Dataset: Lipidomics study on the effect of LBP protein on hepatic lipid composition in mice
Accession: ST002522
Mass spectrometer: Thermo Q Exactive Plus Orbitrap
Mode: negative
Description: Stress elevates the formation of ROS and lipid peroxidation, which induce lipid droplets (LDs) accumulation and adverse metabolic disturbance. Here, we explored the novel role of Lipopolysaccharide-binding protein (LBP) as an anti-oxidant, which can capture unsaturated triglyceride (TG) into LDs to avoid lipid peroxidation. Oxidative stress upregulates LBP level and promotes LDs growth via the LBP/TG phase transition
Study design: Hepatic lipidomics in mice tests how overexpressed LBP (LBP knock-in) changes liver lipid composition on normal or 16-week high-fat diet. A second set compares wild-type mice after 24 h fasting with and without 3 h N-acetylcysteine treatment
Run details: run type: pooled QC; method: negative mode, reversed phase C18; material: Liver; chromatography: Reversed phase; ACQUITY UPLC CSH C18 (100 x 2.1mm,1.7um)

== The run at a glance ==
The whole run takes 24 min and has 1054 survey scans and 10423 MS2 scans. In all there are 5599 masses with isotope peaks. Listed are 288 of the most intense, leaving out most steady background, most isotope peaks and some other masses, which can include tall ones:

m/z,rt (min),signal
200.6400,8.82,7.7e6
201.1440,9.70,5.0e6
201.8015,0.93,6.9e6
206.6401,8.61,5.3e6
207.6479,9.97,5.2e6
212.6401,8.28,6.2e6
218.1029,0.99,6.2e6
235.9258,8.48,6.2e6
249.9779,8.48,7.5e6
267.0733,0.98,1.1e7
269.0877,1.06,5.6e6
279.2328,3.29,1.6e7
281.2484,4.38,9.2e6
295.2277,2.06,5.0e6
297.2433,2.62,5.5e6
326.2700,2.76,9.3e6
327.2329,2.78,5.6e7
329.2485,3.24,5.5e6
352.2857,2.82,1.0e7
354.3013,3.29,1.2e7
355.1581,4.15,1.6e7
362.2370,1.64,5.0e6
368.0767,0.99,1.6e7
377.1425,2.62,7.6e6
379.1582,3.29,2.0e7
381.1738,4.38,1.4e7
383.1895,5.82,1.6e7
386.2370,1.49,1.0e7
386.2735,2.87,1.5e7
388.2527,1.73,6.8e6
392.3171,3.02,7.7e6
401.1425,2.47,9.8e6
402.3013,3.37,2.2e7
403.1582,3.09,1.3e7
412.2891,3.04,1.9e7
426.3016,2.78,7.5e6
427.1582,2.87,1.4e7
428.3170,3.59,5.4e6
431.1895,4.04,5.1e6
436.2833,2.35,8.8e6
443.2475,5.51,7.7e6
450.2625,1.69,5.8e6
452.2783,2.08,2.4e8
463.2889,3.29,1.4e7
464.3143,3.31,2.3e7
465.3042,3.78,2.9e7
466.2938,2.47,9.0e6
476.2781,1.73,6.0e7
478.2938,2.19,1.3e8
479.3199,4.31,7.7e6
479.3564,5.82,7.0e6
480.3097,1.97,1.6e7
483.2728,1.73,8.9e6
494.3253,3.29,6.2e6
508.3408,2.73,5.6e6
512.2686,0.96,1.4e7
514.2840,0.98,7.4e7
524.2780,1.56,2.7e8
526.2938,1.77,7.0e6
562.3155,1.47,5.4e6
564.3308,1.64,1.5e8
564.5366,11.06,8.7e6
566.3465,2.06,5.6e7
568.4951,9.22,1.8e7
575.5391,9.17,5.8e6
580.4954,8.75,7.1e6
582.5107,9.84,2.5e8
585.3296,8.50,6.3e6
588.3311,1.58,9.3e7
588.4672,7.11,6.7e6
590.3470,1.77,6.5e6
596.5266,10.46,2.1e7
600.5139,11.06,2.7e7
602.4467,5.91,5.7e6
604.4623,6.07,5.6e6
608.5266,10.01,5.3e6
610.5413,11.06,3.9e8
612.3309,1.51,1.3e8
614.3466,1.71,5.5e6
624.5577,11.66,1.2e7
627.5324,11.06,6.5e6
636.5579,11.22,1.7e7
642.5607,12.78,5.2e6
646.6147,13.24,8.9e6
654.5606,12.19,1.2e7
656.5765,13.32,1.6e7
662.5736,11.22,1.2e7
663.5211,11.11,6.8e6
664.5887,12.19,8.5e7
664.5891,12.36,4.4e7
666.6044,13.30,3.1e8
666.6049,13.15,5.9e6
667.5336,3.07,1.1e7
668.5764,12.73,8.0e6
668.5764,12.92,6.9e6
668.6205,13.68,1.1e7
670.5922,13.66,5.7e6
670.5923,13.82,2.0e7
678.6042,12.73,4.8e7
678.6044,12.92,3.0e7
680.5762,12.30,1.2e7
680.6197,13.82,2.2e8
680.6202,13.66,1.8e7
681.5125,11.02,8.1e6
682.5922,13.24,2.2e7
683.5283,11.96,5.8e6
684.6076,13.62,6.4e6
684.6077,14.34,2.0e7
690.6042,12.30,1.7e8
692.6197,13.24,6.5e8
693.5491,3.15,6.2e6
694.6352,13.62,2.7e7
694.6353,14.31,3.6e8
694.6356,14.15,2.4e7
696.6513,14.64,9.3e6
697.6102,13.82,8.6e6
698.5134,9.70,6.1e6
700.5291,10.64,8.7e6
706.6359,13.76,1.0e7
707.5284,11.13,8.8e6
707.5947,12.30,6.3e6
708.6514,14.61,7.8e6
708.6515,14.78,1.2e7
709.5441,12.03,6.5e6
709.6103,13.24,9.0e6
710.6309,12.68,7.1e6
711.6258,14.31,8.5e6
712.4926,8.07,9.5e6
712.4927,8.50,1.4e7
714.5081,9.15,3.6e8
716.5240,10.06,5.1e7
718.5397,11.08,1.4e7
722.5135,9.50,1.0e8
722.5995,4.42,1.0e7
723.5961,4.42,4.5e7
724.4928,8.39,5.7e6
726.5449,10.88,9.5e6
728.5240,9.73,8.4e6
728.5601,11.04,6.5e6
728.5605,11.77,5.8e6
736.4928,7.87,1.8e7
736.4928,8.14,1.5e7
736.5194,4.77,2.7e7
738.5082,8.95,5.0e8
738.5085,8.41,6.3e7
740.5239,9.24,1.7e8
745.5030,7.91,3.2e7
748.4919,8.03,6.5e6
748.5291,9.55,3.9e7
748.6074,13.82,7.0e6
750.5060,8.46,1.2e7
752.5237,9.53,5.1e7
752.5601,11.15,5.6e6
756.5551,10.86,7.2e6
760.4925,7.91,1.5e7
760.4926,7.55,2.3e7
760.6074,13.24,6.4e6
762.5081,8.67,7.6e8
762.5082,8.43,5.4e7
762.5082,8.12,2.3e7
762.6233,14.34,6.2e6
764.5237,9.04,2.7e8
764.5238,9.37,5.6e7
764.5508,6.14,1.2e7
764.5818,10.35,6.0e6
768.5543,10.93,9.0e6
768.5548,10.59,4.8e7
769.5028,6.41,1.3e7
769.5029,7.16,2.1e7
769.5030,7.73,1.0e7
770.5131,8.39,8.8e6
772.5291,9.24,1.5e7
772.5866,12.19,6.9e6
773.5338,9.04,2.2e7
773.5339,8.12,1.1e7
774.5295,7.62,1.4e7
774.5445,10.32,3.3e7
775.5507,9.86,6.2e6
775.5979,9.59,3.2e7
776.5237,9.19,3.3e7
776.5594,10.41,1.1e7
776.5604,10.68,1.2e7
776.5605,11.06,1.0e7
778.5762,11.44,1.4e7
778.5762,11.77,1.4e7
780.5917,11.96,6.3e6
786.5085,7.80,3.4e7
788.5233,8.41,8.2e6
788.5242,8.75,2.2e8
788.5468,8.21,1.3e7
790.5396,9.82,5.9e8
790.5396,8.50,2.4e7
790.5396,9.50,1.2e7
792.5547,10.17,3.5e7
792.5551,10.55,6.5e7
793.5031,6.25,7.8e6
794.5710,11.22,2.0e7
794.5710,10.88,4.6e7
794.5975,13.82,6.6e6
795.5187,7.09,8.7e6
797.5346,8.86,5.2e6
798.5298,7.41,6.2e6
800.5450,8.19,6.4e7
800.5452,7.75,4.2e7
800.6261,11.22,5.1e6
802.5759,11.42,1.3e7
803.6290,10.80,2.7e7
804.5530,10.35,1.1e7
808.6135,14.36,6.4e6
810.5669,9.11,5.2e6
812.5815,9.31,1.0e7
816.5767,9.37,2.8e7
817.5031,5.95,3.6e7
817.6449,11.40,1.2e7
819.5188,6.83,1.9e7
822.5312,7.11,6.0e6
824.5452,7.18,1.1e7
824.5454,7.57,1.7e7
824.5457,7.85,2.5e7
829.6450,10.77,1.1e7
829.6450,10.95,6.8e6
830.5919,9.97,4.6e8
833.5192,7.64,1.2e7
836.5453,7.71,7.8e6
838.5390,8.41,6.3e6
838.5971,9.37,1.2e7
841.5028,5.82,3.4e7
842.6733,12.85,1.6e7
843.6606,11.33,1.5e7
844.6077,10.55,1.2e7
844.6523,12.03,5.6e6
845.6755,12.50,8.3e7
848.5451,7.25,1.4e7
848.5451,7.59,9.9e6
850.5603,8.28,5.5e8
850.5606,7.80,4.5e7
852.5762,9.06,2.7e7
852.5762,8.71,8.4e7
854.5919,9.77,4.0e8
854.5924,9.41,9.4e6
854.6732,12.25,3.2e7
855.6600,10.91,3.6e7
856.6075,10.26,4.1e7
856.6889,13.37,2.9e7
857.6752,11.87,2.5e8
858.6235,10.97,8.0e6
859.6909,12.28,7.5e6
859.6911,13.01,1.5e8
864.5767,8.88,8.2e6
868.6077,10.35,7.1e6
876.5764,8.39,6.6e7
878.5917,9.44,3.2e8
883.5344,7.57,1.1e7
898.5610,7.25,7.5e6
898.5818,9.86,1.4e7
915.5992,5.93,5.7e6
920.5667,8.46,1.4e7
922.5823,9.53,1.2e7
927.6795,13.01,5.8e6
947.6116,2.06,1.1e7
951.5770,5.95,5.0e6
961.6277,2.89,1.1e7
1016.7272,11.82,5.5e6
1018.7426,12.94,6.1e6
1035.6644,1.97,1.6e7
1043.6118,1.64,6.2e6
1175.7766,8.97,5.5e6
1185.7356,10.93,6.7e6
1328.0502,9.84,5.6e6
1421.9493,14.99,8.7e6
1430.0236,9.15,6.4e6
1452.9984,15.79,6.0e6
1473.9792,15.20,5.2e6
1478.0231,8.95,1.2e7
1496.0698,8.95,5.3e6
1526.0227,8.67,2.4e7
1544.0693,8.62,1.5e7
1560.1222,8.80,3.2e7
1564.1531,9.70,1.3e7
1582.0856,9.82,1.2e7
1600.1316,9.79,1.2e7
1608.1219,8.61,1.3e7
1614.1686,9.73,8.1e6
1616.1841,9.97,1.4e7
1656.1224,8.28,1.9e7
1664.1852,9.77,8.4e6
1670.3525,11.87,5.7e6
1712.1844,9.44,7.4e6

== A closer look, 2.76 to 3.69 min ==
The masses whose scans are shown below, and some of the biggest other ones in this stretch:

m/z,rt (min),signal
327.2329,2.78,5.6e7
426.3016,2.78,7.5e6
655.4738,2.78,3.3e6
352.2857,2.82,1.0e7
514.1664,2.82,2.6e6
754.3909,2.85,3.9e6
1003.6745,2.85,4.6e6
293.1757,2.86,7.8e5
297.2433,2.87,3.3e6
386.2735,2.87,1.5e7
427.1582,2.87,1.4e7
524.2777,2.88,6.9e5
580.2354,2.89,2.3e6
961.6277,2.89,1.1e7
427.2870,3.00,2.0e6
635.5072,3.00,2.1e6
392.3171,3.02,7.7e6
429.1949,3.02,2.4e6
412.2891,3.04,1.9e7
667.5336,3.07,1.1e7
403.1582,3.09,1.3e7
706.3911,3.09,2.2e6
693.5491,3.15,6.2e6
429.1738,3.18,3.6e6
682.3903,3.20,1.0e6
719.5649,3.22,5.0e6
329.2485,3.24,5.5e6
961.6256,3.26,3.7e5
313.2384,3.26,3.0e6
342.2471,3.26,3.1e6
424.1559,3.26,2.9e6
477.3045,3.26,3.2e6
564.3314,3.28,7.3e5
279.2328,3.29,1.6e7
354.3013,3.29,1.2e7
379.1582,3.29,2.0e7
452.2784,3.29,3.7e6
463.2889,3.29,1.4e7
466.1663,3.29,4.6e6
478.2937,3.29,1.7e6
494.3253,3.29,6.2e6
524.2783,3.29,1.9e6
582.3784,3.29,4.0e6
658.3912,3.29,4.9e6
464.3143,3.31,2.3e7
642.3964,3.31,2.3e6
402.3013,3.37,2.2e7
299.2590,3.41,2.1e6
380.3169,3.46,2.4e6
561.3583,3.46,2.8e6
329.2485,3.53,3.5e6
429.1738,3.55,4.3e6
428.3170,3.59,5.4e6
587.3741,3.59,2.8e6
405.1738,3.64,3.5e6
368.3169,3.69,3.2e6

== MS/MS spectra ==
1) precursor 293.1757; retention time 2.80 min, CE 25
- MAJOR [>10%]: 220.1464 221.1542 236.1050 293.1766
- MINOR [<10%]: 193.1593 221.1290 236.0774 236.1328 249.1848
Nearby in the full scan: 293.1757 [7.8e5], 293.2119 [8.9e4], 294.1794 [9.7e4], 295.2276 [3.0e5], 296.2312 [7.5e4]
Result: The ion is C17H25O4-.
Peaks: 193.1593: C13H21O- (C4H4O3 lost); 220.1464: C14H20O2-•; 221.1542: C14H21O2- (C3H4O2 lost); 236.1050: C13H16O4-•; 249.1848: C16H25O2- (CO2 lost); 293.1766: C17H25O4- (precursor)

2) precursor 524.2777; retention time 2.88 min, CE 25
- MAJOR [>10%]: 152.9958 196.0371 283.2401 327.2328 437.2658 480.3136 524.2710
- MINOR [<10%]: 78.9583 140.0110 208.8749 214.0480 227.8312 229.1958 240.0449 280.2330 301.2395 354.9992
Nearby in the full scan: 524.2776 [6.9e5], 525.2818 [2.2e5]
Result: [M-H]- of LPE 22:6, C27H44NO7P (rule-based lipid annotation).
Peaks: 140.0110: C2H7NO4P-; 152.9958: C3H6O5P-; 196.0371: C5H11NO5P-; 214.0480: C5H13NO6P-; 229.1958: C17H25-; 327.2328: C22H31O2- (C5H12NO5P lost)

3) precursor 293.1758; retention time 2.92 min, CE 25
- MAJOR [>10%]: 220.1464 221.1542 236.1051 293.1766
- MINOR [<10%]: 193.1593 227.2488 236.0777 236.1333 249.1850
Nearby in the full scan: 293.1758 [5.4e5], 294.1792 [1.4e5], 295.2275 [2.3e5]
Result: Ion C17H25O4-, likely [M-H]- of C17H26O4; structure open.
Peaks: 193.1593: C13H21O- (C4H4O3 lost); 220.1464: C14H20O2-•; 221.1542: C14H21O2- (C3H4O2 lost); 236.1051: C13H16O4-•; 249.1850: C16H25O2- (CO2 lost); 293.1766: C17H25O4- (precursor)
Ranked candidates for C17H26O4 [M-H]-: CC(C)(C)C1=CC(O)(CCC(=O)O)C=C(C(C)(C)C)C1=O (0.36); CCOC(=O)C1=CC(O)(C(C)(C)C)C(=O)C(C(C)(C)C)=C1 (0.04); (3,5-ditert-butyl-4-hydroxyphenyl) 3-hydroxypropanoate, CC(C)(C)c1cc(OC(=O)CCO)cc(C(C)(C)C)c1O (0.04); not listed (0.56)

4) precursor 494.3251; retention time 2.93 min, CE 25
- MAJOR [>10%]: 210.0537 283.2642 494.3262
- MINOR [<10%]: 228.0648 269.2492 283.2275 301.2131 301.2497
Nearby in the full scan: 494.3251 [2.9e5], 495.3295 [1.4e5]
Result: Ion C24H49NO7P-, likely [M-H]- of C24H50NO7P; structure open.
Peaks: 210.0537: C6H13NO5P-; 269.2492: C17H33O2-; 283.2642: C18H35O2-; 494.3262: C24H49NO7P- (precursor)
Ranked candidates for C24H50NO7P [M-H]-: CCCCCCCCCCCCCCCCCC(=O)OCC(O)COP(=O)(O)OCCNC (0.50); CCCCCCCCCCCCCCCCCC(=O)OCC(COP(=O)(O)OCCN)OC (0.06); not listed (0.44)

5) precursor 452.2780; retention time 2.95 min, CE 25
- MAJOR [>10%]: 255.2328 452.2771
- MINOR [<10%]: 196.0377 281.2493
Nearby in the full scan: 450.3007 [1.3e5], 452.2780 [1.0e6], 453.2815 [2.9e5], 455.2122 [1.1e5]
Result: Fragments are those of a lysophosphatidylethanolamine. Mass fits LPE 16:0, C21H44NO7P, as [M-H]-.
Peaks: 196.0377: C5H11NO5P-; 255.2328: C16H31O2- (C5H12NO5P lost); 452.2771: C21H43NO7P- (precursor)

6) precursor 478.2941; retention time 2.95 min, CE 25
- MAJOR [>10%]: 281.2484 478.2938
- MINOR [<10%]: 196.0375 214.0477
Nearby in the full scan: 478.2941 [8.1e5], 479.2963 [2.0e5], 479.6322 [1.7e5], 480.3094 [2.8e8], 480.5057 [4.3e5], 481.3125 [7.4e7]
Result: LPE 18:1, C23H46NO7P, [M-H]-; lysophosphatidylethanolamine by its class-specific fragments.
Peaks: 196.0375: C5H11NO5P-; 281.2484: C18H33O2- (C5H12NO5P lost); 478.2938: C23H45NO7P- (precursor)

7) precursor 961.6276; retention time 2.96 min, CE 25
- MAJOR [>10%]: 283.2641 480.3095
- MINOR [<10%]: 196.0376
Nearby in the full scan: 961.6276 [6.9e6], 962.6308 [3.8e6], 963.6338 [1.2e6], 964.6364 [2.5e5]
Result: The ion is C46H95N2O14P2-.
Peaks: 196.0376: C5H11NO5P-; 283.2641: C18H35O2-; 480.3095: C23H47NO7P-

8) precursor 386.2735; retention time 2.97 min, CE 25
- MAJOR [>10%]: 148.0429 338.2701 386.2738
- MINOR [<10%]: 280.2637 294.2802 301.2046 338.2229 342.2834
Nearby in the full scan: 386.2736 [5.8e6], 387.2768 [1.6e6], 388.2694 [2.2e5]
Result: [M-H]- of C21H41NO3S: Met-C16:0, CCCCCCCCCCCCCCCC(=O)NC(CCSC)C(=O)O, or an isomer much like it.
Peaks: 148.0429: C5H10NO2S-; 280.2637: C18H34NO- (C3H6O2S lost); 294.2802: C19H36NO- (C2H4O2S lost); 338.2701: C20H36NO3- (CH4S lost); 342.2834: C20H40NOS- (CO2 lost); 386.2738: C21H40NO3S- (precursor)

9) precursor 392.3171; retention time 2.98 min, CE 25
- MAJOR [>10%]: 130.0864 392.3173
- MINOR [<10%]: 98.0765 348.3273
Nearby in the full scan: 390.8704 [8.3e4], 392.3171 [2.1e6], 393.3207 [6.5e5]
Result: Tentatively the lipid FA 18:2 amide of leucine (C24H43NO3, [M-H]-). A better scan would help confirm this.
Peaks: 130.0864: C6H12NO2-; 348.3273: C23H42NO- (CO2 lost); 392.3173: C24H42NO3- (precursor)

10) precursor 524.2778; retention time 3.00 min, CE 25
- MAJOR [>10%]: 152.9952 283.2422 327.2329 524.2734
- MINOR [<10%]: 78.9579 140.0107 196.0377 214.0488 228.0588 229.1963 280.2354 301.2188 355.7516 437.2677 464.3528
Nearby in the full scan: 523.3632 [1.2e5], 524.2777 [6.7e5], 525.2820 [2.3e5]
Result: Fragments are those of a lysophosphatidylethanolamine. Mass fits LPE 22:6, C27H44NO7P, as [M-H]-. The chain is known only by its carbons and double bonds.
Peaks: 140.0107: C2H7NO4P-; 152.9952: C3H6O5P-; 196.0377: C5H11NO5P-; 214.0488: C5H13NO6P-; 229.1963: C17H25-; 283.2422: C21H31-; 327.2329: C22H31O2- (C5H12NO5P lost); 524.2734: C27H43NO7P- (precursor)

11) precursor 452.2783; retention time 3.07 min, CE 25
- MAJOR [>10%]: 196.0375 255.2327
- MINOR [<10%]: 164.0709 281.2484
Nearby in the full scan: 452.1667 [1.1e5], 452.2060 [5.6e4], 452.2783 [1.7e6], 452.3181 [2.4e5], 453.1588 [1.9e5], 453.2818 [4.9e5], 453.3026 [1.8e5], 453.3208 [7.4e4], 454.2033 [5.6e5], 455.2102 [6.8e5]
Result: [M-H]- of LPE 16:0, C21H44NO7P (rule-based lipid annotation).
Peaks: 164.0709: C9H10NO2-; 196.0375: C5H11NO5P-; 255.2327: C16H31O2- (C5H12NO5P lost)

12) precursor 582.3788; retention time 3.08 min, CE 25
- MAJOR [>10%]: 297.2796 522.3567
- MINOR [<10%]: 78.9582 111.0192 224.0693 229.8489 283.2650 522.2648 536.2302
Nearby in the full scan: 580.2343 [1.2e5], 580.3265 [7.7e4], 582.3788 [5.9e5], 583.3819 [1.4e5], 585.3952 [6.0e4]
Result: [M+HCOO]- of LPC 19:0, C27H56NO7P (rule-based lipid annotation).
Peaks: 78.9582: O3P-; 224.0693: C7H15NO5P-; 297.2796: C19H37O2-; 522.3567: C26H53NO7P- (C2H4O2 lost)

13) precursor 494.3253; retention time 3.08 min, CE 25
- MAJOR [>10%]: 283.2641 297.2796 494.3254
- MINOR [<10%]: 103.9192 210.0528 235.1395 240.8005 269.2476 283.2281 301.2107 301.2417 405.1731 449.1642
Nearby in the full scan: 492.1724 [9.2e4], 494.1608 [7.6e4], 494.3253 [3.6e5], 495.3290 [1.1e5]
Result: Ion C24H49NO7P-, likely [M-H]- of C24H50NO7P; structure open.
Peaks: 210.0528: C6H13NO5P-; 269.2476: C17H33O2-; 283.2281: C17H31O3-; 283.2641: C18H35O2-; 297.2796: C19H37O2- (C5H12NO5P lost); 494.3254: C24H49NO7P- (precursor)
Ranked candidates for C24H50NO7P [M-H]-: CCCCCCCCCCCCCCCCCC(=O)OCC(O)COP(=O)(O)OCCNC (0.50); CCCCCCCCCCCCCCCCCC(=O)OCC(COP(=O)(O)OCCN)OC (0.06); not listed (0.44)

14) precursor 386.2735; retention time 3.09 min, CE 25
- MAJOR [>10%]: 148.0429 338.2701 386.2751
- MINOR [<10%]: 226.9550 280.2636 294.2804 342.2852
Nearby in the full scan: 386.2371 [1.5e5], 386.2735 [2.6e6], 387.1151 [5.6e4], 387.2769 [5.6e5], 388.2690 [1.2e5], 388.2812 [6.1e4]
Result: [M-H]- of C21H41NO3S: Met-C16:0, CCCCCCCCCCCCCCCC(=O)NC(CCSC)C(=O)O, or an isomer much like it.
Peaks: 148.0429: C5H10NO2S-; 280.2636: C18H34NO- (C3H6O2S lost); 294.2804: C19H36NO- (C2H4O2S lost); 338.2701: C20H36NO3- (CH4S lost); 386.2751: C21H40NO3S- (precursor)

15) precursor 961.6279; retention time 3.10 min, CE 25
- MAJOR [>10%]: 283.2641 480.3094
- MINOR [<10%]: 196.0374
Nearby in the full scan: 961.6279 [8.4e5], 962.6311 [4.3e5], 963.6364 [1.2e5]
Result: The ion is C46H95N2O14P2-.
Peaks: 196.0374: C5H11NO5P-; 283.2641: C18H35O2-; 480.3094: C23H47NO7P-

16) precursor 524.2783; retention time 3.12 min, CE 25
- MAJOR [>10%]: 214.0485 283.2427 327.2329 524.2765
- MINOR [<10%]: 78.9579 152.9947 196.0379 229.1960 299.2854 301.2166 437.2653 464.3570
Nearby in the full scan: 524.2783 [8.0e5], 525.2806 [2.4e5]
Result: [M-H]- of LPE 22:6, C27H44NO7P (rule-based lipid annotation).
Peaks: 196.0379: C5H11NO5P-; 214.0485: C5H13NO6P-; 229.1960: C17H25-; 283.2427: C21H31-; 327.2329: C22H31O2- (C5H12NO5P lost); 524.2765: C27H43NO7P- (precursor)

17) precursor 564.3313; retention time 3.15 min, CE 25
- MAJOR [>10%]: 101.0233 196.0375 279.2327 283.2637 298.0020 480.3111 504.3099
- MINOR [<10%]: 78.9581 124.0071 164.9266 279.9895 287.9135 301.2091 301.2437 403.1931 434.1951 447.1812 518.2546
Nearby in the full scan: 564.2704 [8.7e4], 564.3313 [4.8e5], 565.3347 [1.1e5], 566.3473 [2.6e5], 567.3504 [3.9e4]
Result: Fragments are those of a lysophosphatidylcholine. Mass fits LPC 18:2, C26H50NO7P, as [M+HCOO]-.
Peaks: 196.0375: C5H11NO5P-; 279.2327: C18H31O2-; 283.2637: C18H35O2-; 434.1951: C19H33NO8P- (C8H18O lost); 504.3099: C25H47NO7P- (C2H4O2 lost)

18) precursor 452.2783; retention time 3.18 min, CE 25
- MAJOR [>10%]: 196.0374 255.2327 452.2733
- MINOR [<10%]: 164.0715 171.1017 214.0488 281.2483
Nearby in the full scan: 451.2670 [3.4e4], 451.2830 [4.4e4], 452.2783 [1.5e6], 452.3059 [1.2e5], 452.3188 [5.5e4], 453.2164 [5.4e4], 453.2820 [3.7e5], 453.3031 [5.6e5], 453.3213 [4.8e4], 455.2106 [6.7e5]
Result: Level 3: LPE 16:0 | C21H44NO7P | [M-H]-.
Peaks: 196.0374: C5H11NO5P-; 255.2327: C16H31O2- (C5H12NO5P lost); 452.2733: C21H43NO7P- (precursor)

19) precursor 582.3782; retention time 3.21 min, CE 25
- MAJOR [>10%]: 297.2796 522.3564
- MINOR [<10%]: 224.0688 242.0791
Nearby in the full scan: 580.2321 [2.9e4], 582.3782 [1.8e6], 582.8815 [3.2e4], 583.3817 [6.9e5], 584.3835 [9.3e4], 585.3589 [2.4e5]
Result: Lipid: LPC 19:0 (C27H56NO7P, [M+HCOO]-).
Peaks: 224.0688: C7H15NO5P-; 297.2796: C19H37O2-; 522.3564: C26H53NO7P- (C2H4O2 lost)

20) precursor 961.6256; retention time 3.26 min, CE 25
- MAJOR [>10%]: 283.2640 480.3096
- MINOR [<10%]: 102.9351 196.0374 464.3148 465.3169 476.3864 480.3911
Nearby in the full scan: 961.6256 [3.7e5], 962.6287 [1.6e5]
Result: The ion is C46H95N2O14P2-.
Peaks: 196.0374: C5H11NO5P-; 283.2640: C18H35O2-; 480.3096: C23H47NO7P-

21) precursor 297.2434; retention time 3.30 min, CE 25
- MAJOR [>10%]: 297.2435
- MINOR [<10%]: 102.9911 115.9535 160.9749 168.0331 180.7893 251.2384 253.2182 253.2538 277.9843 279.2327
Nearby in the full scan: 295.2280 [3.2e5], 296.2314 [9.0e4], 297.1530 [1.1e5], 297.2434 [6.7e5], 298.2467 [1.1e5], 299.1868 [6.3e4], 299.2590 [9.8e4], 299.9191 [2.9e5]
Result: The ion is C18H33O3-.
Peaks: 251.2384: C17H31O- (CH2O2 lost); 253.2538: C17H33O- (CO2 lost); 279.2327: C18H31O2- (H2O lost); 297.2435: C18H33O3- (precursor)

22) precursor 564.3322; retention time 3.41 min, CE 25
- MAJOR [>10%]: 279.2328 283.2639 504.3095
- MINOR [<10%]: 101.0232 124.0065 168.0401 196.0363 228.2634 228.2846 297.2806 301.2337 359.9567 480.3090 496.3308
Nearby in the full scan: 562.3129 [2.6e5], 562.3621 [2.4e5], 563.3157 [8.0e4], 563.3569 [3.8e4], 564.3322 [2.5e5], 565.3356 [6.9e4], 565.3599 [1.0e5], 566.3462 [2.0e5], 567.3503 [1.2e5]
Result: [M+HCOO]- of LPC 18:2, C26H50NO7P (rule-based lipid annotation).
Peaks: 279.2328: C18H31O2-; 283.2639: C18H35O2-; 480.3090: C23H47NO7P- (C4H4O2 lost); 504.3095: C25H47NO7P- (C2H4O2 lost)

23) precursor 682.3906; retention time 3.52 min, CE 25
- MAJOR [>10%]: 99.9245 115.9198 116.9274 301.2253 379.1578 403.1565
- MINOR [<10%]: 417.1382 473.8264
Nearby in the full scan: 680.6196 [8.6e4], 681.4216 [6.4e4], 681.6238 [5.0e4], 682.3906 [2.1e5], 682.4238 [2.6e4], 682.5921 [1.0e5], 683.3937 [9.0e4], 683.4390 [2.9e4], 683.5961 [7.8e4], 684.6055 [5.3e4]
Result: Ion C36H50F2N7O4-; neutral C36H51F2N7O4, RDBE 14; structure open.
Peaks: 403.1565: C23H20FN4O2-; 417.1382: C20H19F2N4O4-

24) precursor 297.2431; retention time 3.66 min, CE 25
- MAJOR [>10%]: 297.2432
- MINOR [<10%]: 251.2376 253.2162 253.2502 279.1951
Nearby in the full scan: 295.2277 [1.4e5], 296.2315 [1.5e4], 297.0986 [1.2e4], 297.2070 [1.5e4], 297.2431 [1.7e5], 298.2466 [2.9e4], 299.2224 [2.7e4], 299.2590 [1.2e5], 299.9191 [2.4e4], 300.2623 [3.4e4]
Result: The ion is C18H33O3-. May be an in-source fragment.
Peaks: 251.2376: C17H31O- (CH2O2 lost); 253.2162: C16H29O2- (C2H4O lost); 297.2432: C18H33O3- (precursor)

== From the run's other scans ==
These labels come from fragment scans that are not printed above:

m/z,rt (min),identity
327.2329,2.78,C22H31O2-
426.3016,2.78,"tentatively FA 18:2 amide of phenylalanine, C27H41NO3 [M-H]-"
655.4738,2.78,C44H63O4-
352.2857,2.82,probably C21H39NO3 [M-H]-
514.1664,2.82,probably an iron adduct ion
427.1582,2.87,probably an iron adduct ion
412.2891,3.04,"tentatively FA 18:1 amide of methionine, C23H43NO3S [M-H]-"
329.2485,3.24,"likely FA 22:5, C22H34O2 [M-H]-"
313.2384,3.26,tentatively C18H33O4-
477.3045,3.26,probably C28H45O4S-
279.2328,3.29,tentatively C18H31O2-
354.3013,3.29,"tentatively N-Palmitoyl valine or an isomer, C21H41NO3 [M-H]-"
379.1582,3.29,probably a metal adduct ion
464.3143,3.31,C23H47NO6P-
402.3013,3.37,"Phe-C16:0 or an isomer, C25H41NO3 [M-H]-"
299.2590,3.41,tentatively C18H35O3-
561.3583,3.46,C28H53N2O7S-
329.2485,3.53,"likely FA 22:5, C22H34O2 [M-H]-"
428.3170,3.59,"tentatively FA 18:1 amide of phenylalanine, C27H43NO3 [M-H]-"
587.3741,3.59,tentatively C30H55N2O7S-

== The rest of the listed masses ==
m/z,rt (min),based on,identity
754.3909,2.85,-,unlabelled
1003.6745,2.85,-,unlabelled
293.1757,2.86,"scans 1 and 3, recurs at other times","probably C17H26O4 [M-H]- (perhaps background, or a peak's tail)"
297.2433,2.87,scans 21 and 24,C18H33O3-
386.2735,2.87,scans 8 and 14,"Met-C16:0 or an isomer, C21H41NO3S [M-H]-"
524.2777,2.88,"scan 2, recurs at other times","LPE 22:6, C27H44NO7P [M-H]- (perhaps background, or a peak's tail)"
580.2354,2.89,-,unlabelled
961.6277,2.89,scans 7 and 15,C46H95N2O14P2-
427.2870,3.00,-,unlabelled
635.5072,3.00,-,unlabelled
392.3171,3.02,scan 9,"tentatively FA 18:2 amide of leucine, C24H43NO3 [M-H]-"
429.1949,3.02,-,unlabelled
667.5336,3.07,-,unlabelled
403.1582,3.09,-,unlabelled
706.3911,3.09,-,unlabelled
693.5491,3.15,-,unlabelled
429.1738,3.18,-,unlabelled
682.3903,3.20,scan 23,C36H50F2N7O4-
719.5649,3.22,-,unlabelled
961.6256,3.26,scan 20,C46H95N2O14P2-
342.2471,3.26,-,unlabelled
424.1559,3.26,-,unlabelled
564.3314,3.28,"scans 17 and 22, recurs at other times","LPC 18:2, C26H50NO7P [M+HCOO]- (perhaps background, or a peak's tail)"
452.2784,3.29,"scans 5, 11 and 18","LPE 16:0, C21H44NO7P [M-H]-"
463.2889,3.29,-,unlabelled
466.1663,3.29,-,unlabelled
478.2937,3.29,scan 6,"LPE 18:1, C23H46NO7P [M-H]-"
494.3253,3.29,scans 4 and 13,probably C24H50NO7P [M-H]-
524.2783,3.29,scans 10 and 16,"LPE 22:6, C27H44NO7P [M-H]-"
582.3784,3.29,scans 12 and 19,"LPC 19:0, C27H56NO7P [M+HCOO]-"
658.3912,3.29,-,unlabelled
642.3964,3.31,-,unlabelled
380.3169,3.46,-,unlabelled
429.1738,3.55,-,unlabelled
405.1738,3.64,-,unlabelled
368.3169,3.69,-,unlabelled